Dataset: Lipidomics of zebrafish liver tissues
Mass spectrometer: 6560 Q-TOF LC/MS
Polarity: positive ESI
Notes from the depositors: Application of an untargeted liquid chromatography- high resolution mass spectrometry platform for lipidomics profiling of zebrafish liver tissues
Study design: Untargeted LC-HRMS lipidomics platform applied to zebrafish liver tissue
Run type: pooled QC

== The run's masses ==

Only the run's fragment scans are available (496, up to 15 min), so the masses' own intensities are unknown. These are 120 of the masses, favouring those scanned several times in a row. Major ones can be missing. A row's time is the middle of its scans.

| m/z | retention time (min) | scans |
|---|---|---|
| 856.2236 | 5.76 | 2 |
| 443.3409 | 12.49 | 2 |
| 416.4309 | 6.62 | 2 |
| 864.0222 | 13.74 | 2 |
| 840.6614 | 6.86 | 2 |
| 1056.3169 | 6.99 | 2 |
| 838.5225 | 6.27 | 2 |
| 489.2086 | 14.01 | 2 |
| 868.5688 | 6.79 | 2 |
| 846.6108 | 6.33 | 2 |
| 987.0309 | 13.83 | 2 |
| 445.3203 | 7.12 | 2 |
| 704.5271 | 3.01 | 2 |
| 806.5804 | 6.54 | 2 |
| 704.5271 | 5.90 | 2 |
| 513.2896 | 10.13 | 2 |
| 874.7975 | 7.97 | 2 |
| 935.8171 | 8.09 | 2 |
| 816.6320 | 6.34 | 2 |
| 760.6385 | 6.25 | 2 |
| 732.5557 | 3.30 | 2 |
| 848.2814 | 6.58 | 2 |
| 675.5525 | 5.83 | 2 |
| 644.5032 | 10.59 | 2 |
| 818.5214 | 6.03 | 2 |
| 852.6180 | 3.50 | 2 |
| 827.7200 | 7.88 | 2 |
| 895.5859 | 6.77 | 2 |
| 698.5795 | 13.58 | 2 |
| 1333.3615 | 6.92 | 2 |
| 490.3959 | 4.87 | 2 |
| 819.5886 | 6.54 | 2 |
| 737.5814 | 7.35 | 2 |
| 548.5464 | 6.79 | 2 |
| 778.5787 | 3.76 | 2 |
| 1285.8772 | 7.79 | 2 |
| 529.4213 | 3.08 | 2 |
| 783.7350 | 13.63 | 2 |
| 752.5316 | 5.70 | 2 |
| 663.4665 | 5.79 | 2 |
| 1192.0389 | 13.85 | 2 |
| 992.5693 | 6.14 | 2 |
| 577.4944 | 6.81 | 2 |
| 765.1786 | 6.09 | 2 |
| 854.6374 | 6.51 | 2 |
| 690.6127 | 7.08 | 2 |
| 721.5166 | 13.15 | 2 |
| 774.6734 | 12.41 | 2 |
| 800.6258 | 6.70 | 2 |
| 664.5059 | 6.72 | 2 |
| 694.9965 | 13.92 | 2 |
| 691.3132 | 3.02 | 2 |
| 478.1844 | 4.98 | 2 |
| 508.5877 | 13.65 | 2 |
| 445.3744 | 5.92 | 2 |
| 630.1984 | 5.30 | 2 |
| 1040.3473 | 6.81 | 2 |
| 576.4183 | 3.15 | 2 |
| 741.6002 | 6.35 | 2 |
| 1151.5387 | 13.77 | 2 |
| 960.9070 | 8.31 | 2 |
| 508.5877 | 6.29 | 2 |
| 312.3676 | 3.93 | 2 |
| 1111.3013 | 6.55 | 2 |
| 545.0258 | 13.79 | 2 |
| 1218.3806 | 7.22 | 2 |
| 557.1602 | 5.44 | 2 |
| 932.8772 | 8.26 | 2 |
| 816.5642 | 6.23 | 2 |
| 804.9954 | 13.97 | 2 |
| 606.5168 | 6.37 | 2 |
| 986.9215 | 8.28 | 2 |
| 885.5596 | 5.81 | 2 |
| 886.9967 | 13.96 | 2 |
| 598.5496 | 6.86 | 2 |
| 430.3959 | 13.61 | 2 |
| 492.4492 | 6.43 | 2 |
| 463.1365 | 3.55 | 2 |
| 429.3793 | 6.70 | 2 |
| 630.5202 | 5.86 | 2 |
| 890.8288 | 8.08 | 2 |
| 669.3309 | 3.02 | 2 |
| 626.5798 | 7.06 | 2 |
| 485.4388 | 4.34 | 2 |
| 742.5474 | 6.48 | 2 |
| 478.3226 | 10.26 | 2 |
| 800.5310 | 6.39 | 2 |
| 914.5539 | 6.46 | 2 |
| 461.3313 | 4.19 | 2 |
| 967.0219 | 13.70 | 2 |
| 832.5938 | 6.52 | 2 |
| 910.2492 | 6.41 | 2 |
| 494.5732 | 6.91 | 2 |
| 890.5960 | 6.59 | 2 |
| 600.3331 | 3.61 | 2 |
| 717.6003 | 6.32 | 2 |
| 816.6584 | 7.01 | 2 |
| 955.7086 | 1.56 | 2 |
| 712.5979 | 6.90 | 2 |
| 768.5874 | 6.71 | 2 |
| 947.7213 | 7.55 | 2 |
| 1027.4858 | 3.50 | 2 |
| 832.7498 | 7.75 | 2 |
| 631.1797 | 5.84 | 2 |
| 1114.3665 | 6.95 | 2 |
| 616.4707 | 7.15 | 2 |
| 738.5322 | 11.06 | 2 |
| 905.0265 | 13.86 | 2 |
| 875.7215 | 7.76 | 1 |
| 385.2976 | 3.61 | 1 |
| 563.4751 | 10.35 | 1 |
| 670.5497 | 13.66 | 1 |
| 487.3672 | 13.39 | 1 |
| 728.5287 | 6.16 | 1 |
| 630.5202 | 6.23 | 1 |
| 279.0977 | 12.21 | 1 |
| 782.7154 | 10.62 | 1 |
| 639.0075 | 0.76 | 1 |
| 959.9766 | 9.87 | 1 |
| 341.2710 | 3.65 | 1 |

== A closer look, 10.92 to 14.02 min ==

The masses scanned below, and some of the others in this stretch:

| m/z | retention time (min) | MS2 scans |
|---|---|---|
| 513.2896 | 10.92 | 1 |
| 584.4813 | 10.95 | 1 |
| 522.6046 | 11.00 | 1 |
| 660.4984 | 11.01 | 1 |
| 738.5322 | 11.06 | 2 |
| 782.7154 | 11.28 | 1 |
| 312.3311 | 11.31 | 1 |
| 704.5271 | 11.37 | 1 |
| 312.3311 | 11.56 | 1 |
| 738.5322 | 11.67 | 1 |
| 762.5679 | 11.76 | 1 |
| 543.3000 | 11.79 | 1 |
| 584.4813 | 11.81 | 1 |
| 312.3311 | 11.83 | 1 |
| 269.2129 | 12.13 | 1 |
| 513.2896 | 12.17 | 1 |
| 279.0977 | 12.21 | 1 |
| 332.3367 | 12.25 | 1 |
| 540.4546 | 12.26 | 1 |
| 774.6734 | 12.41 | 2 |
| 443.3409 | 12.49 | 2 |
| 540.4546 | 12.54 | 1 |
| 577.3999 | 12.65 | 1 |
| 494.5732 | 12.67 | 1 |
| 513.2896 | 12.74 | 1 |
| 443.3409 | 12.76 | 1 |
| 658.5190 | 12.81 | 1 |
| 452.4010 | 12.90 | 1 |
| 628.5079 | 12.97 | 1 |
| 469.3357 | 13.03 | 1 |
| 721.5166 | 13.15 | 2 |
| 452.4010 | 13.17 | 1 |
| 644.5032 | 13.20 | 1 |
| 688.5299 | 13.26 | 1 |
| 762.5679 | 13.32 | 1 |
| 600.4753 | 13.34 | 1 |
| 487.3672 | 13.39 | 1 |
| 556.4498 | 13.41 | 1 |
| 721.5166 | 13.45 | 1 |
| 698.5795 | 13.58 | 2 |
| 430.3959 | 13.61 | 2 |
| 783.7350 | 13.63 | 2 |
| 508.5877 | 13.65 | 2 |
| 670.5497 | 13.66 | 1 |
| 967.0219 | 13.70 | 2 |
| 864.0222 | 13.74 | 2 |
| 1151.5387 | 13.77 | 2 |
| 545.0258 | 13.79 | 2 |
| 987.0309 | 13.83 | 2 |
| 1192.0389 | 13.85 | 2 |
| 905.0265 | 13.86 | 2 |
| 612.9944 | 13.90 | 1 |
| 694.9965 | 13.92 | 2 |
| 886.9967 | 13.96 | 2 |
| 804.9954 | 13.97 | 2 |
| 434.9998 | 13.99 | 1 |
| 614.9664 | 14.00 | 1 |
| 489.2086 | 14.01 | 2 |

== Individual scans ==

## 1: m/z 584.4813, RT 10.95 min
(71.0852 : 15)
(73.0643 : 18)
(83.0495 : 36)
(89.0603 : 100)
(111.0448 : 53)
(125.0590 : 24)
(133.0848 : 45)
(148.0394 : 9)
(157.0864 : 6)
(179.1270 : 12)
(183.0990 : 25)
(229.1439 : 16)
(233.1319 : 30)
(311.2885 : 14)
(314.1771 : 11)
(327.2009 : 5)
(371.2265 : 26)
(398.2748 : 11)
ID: Ion formula probably C30H66NO9+. This scan alone may not settle the call. Estimated probability 0.76.
Peak assignments: 398.2748: C18H40NO8+; 371.2265: C16H35O9+; 327.2009: C14H31O8+; 229.1439: C12H21O4+; 179.1270: C8H19O4+; 157.0864: C8H13O3+; 133.0848: C6H13O3+; 125.0590: C7H9O2+; 111.0448: C6H7O2+; 89.0603: C4H9O2+; 83.0495: C5H7O+; 73.0643: C4H9O+; 71.0852: C5H11+
Ranked candidates for C30H62O9 [M+NH4]+: CCCCCCCCCCCCCCOCCOCCOCCOCCOCCOCCOCCOCCO: 0.42; other: 0.58

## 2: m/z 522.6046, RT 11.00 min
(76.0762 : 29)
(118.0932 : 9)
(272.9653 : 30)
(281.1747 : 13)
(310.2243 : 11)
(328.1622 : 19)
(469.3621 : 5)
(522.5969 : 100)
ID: Ion formula probably C36H76N+. This scan alone may not settle the call.

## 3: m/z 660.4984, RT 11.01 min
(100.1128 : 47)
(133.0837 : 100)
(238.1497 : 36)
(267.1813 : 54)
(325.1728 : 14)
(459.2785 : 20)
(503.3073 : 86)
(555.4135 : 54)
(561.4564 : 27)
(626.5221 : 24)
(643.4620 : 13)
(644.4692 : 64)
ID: Ion formula probably C32H70NO12+. This scan alone may not settle the call. Estimated probability 0.64.
Peak assignments: 643.4620: C32H67O12+; 555.4135: C31H57NO7+•; 503.3073: C22H47O12+; 459.2785: C20H43O11+; 267.1813: C12H27O6+

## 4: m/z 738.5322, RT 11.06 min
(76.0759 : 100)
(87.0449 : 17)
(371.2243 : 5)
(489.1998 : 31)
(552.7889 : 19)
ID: By mass alone: 87.0449 C4H7O2+, 76.0759 C3H10NO+. No confident formula. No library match.

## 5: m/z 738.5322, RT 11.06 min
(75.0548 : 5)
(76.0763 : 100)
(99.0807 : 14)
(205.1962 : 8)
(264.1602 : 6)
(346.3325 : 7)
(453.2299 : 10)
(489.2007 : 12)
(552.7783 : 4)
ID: By mass alone: 99.0807 C6H11O+, 76.0763 C3H10NO+, 75.0548 C2H7N2O+. No confident formula. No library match.

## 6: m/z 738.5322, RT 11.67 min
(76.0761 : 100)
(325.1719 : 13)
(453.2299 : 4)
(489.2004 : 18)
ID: Ion formula probably C50H69NNaO2+. This scan alone may not settle the call. Estimated probability 0.61.
Peak assignments: 76.0761: C3H10NO+

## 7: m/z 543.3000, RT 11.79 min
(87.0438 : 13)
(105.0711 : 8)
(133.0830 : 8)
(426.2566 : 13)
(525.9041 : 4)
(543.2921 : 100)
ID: Ion formula probably C29H44NaO8+. Another ion of the same compound would help confirm this. Estimated probability 0.55.
Peak assignments: 543.2921: C29H44NaO8+ precursor; 87.0438: C4H7O2+

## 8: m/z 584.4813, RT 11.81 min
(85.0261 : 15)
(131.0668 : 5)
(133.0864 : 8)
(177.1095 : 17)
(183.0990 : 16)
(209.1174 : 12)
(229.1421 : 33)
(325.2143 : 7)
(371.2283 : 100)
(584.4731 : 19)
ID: Ion formula probably C30H66NO9+. This scan alone may not settle the call. Estimated probability 0.55.
Peak assignments: 584.4731: C30H66NO9+ precursor; 371.2283: C16H35O9+; 229.1421: C12H21O4+; 209.1174: C12H17O3+; 133.0864: C6H13O3+
Ranked candidates for C30H62O9 [M+NH4]+: CCCCCCCCCCCCCCOCCOCCOCCOCCOCCOCCOCCOCCO: 0.21; other: 0.79

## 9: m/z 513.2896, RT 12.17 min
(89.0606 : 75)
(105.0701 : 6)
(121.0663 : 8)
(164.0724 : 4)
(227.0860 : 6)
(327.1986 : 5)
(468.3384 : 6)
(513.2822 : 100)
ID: By mass alone: 105.0701 C8H9+, 89.0606 C4H9O2+. Commonly read as 89.0606 (polyethylene glycol unit), though other structures fit. No confident formula. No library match.

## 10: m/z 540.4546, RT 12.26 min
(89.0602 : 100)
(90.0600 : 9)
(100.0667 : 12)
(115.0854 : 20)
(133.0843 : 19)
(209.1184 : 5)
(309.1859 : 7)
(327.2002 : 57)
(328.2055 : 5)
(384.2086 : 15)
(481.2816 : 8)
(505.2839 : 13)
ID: Ion formula probably C28H62NO8+. This scan alone may not settle the call. Estimated probability 0.63.
Peak assignments: 327.2002: C14H31O8+; 209.1184: C12H17O3+
Ranked candidates for C28H58O8 [M+NH4]+: CCCCCCCCCCCCCCOCCOCCOCCOCCOCCOCCOCCO: 0.25; other: 0.75

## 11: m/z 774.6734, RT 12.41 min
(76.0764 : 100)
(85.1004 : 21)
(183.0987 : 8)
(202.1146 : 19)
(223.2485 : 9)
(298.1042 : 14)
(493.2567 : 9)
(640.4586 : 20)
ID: By mass alone: 85.1004 C6H13+, 76.0764 C3H10NO+. No confident formula. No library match.

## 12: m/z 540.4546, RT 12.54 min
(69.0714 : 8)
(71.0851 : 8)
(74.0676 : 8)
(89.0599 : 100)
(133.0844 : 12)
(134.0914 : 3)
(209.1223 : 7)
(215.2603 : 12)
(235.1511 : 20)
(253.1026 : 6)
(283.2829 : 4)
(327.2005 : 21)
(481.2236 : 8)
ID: Ion formula probably C28H62NO8+. This scan alone may not settle the call. Estimated probability 0.58.
Peak assignments: 327.2005: C14H31O8+; 71.0851: C5H11+
Ranked candidates for C28H58O8 [M+NH4]+: CCCCCCCCCCCCCCOCCOCCOCCOCCOCCOCCOCCO: 0.25; other: 0.75

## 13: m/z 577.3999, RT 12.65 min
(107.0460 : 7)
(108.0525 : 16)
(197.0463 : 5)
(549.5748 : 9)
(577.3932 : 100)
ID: Ion formula probably C28H58NaO10+. Another ion of the same compound would help confirm this.

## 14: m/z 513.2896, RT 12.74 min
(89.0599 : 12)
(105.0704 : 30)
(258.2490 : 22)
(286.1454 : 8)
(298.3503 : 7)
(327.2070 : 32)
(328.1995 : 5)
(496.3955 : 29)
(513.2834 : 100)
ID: Ion formula probably C28H42NaO7+. This scan alone may not settle the call.

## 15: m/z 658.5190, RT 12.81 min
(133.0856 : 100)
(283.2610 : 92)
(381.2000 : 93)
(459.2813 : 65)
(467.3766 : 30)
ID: Ion formula probably C33H72NO11+. This scan alone may not settle the call. Estimated probability 0.82.
Peak assignments: 459.2813: C20H43O11+; 283.2610: C18H35O2+; 133.0856: C6H13O3+
Ranked candidates for C33H68O11 [M+NH4]+: C13-Alcohol-10-ethoxylate, CCCCCCCCCCCCCOCCOCCOCCOCCOCCOCCOCCOCCOCCOCCO: 0.16; CCCCCCCCCCCC(C)OCCOCCOCCOCCOCCOCCOCCOCCOCCOCCO: 0.14; CC(C)CCCCCCCCCCOCCOCCOCCOCCOCCOCCOCCOCCOCCOCCO: 0.04; other: 0.66

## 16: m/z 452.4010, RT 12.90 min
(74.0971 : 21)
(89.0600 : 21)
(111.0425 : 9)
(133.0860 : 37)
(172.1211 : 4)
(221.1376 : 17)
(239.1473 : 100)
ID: Composition C24H54NO6+; not identified further. Estimated probability 0.97. Class: Organooxygen compounds.
Peak assignments: 239.1473: C10H23O6+

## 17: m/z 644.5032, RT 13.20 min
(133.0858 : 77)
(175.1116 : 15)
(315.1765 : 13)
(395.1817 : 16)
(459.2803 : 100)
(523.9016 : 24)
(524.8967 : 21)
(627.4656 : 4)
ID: Ion C32H70NO11+, likely [M+NH4]+ of C32H66O11; structure open. This scan alone may not settle the call. Estimated probability 0.75.
Peak assignments: 627.4656: C32H67O11+; 459.2803: C20H43O11+; 175.1116: C12H15O+; 133.0858: C6H13O3+
Ranked candidates for C32H66O11 [M+NH4]+: CCCCCCCCCCCCOCCOCCOCCOCCOCCOCCOCCOCCOCCOCCO: 0.25; other: 0.75

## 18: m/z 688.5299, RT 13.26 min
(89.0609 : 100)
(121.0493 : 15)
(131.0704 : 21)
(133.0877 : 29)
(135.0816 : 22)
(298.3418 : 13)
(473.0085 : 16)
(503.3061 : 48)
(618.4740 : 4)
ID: Ion formula probably C34H74NO12+. This scan alone may not settle the call.

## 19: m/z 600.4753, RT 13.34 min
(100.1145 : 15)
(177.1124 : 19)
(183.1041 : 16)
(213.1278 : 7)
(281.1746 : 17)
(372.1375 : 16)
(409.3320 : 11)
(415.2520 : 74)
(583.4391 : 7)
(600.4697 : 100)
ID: Ion formula probably C30H66NO10+. Estimated probability 0.74.
Peak assignments: 600.4697: C30H66NO10+ precursor; 583.4391: C30H63O10+; 415.2520: C18H39O10+; 281.1746: C16H25O4+; 213.1278: C15H17O+; 183.1041: C13H13N+•; 177.1124: C8H17O4+

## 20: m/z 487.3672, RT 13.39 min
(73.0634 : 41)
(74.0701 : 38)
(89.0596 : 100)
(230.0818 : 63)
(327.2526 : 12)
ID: By mass alone: 89.0596 C4H9O2+, 74.0701 C2H8N3+. Commonly read as 89.0596 (polyethylene glycol unit), though other structures fit. No confident formula. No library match.

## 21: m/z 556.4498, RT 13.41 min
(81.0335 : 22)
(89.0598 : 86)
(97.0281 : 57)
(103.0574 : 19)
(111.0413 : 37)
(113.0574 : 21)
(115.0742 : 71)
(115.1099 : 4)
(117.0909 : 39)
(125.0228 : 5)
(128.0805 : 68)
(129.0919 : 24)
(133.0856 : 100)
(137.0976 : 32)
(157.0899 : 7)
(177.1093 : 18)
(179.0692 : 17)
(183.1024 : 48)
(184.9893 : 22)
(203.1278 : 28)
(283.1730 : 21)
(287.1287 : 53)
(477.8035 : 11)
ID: By mass alone: 129.0919 C7H13O2+, 89.0598 C4H9O2+. Commonly read as 89.0598 (polyethylene glycol unit), though other structures fit. No confident formula. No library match.

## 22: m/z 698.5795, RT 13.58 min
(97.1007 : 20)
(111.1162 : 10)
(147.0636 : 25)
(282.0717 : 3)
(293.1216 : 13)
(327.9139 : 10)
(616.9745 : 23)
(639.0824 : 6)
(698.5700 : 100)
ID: By mass alone: 111.1162 C8H15+, 97.1007 C7H13+. No confident formula. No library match.

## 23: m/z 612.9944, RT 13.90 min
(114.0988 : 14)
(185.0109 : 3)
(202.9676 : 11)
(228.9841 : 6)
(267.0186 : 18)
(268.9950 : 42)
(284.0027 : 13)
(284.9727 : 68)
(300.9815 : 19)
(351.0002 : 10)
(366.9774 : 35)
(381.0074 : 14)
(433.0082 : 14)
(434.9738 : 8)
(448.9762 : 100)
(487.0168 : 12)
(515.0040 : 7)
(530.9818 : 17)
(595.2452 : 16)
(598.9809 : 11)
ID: Likely inorganic or metal-containing ion. Estimated probability 0.80.

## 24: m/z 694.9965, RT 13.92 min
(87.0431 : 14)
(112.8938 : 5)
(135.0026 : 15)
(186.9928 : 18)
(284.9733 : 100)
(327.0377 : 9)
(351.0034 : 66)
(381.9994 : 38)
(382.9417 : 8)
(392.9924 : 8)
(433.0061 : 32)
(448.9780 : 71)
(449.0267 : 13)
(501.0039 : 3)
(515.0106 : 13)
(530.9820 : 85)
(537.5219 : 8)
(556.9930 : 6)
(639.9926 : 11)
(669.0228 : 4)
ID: Likely inorganic or metal-containing ion. This scan alone may not settle the call. Estimated probability 0.66.

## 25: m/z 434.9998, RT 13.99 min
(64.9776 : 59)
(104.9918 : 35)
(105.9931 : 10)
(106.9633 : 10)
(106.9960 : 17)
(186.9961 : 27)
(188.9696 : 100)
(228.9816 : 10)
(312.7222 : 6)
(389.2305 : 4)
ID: Likely inorganic or metal-containing ion. Estimated probability 0.80.

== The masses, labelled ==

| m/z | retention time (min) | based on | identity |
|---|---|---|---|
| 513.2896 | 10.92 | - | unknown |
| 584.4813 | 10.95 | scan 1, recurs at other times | tentatively C30H66NO9+ (perhaps background, or a peak's tail) |
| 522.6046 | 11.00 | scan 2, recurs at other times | tentatively C36H76N+ (perhaps background, or a peak's tail) |
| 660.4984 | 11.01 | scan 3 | tentatively C32H70NO12+ |
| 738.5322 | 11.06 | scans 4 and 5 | unknown |
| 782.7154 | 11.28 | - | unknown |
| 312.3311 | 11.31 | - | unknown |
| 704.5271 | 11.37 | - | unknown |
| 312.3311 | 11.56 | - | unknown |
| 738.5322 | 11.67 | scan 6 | tentatively C50H69NNaO2+ |
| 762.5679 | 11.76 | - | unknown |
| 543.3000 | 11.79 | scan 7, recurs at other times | tentatively C29H44NaO8+ (perhaps background, or a peak's tail) |
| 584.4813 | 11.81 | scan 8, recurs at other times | tentatively C30H66NO9+ (perhaps background, or a peak's tail) |
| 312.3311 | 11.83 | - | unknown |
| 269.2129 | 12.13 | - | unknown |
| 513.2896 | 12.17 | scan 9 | unknown |
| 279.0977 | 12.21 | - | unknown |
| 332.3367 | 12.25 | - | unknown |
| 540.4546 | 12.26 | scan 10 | tentatively C28H62NO8+ |
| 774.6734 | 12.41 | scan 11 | unknown |
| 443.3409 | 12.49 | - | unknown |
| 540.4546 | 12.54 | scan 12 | tentatively C28H62NO8+ |
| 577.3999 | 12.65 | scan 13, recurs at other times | tentatively C28H58NaO10+ (perhaps background, or a peak's tail) |
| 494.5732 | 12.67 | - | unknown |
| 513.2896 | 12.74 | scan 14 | tentatively C28H42NaO7+ |
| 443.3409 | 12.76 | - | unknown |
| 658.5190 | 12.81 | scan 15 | tentatively C33H72NO11+ |
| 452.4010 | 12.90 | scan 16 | C24H54NO6+ |
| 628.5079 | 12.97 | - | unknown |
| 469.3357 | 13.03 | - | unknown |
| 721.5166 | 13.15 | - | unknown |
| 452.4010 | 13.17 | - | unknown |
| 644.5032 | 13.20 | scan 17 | probably C32H66O11 [M+NH4]+ |
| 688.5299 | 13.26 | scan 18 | tentatively C34H74NO12+ |
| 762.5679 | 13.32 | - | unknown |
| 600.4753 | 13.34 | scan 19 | tentatively C30H66NO10+ |
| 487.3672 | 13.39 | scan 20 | unknown |
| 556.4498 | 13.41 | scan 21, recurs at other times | unknown (perhaps background, or a peak's tail) |
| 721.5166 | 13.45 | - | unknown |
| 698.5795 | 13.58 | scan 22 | unknown |
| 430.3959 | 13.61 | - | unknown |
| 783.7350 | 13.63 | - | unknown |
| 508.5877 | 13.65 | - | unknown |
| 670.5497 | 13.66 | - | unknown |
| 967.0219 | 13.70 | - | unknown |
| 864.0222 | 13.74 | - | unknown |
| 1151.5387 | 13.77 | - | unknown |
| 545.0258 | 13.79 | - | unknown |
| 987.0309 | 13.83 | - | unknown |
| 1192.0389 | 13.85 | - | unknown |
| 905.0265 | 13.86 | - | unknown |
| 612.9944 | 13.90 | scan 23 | probably an inorganic or metal-containing ion |
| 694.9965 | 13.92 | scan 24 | probably an inorganic or metal-containing ion |
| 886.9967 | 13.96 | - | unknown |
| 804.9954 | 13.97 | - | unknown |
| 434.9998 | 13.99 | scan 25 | probably an inorganic or metal-containing ion |
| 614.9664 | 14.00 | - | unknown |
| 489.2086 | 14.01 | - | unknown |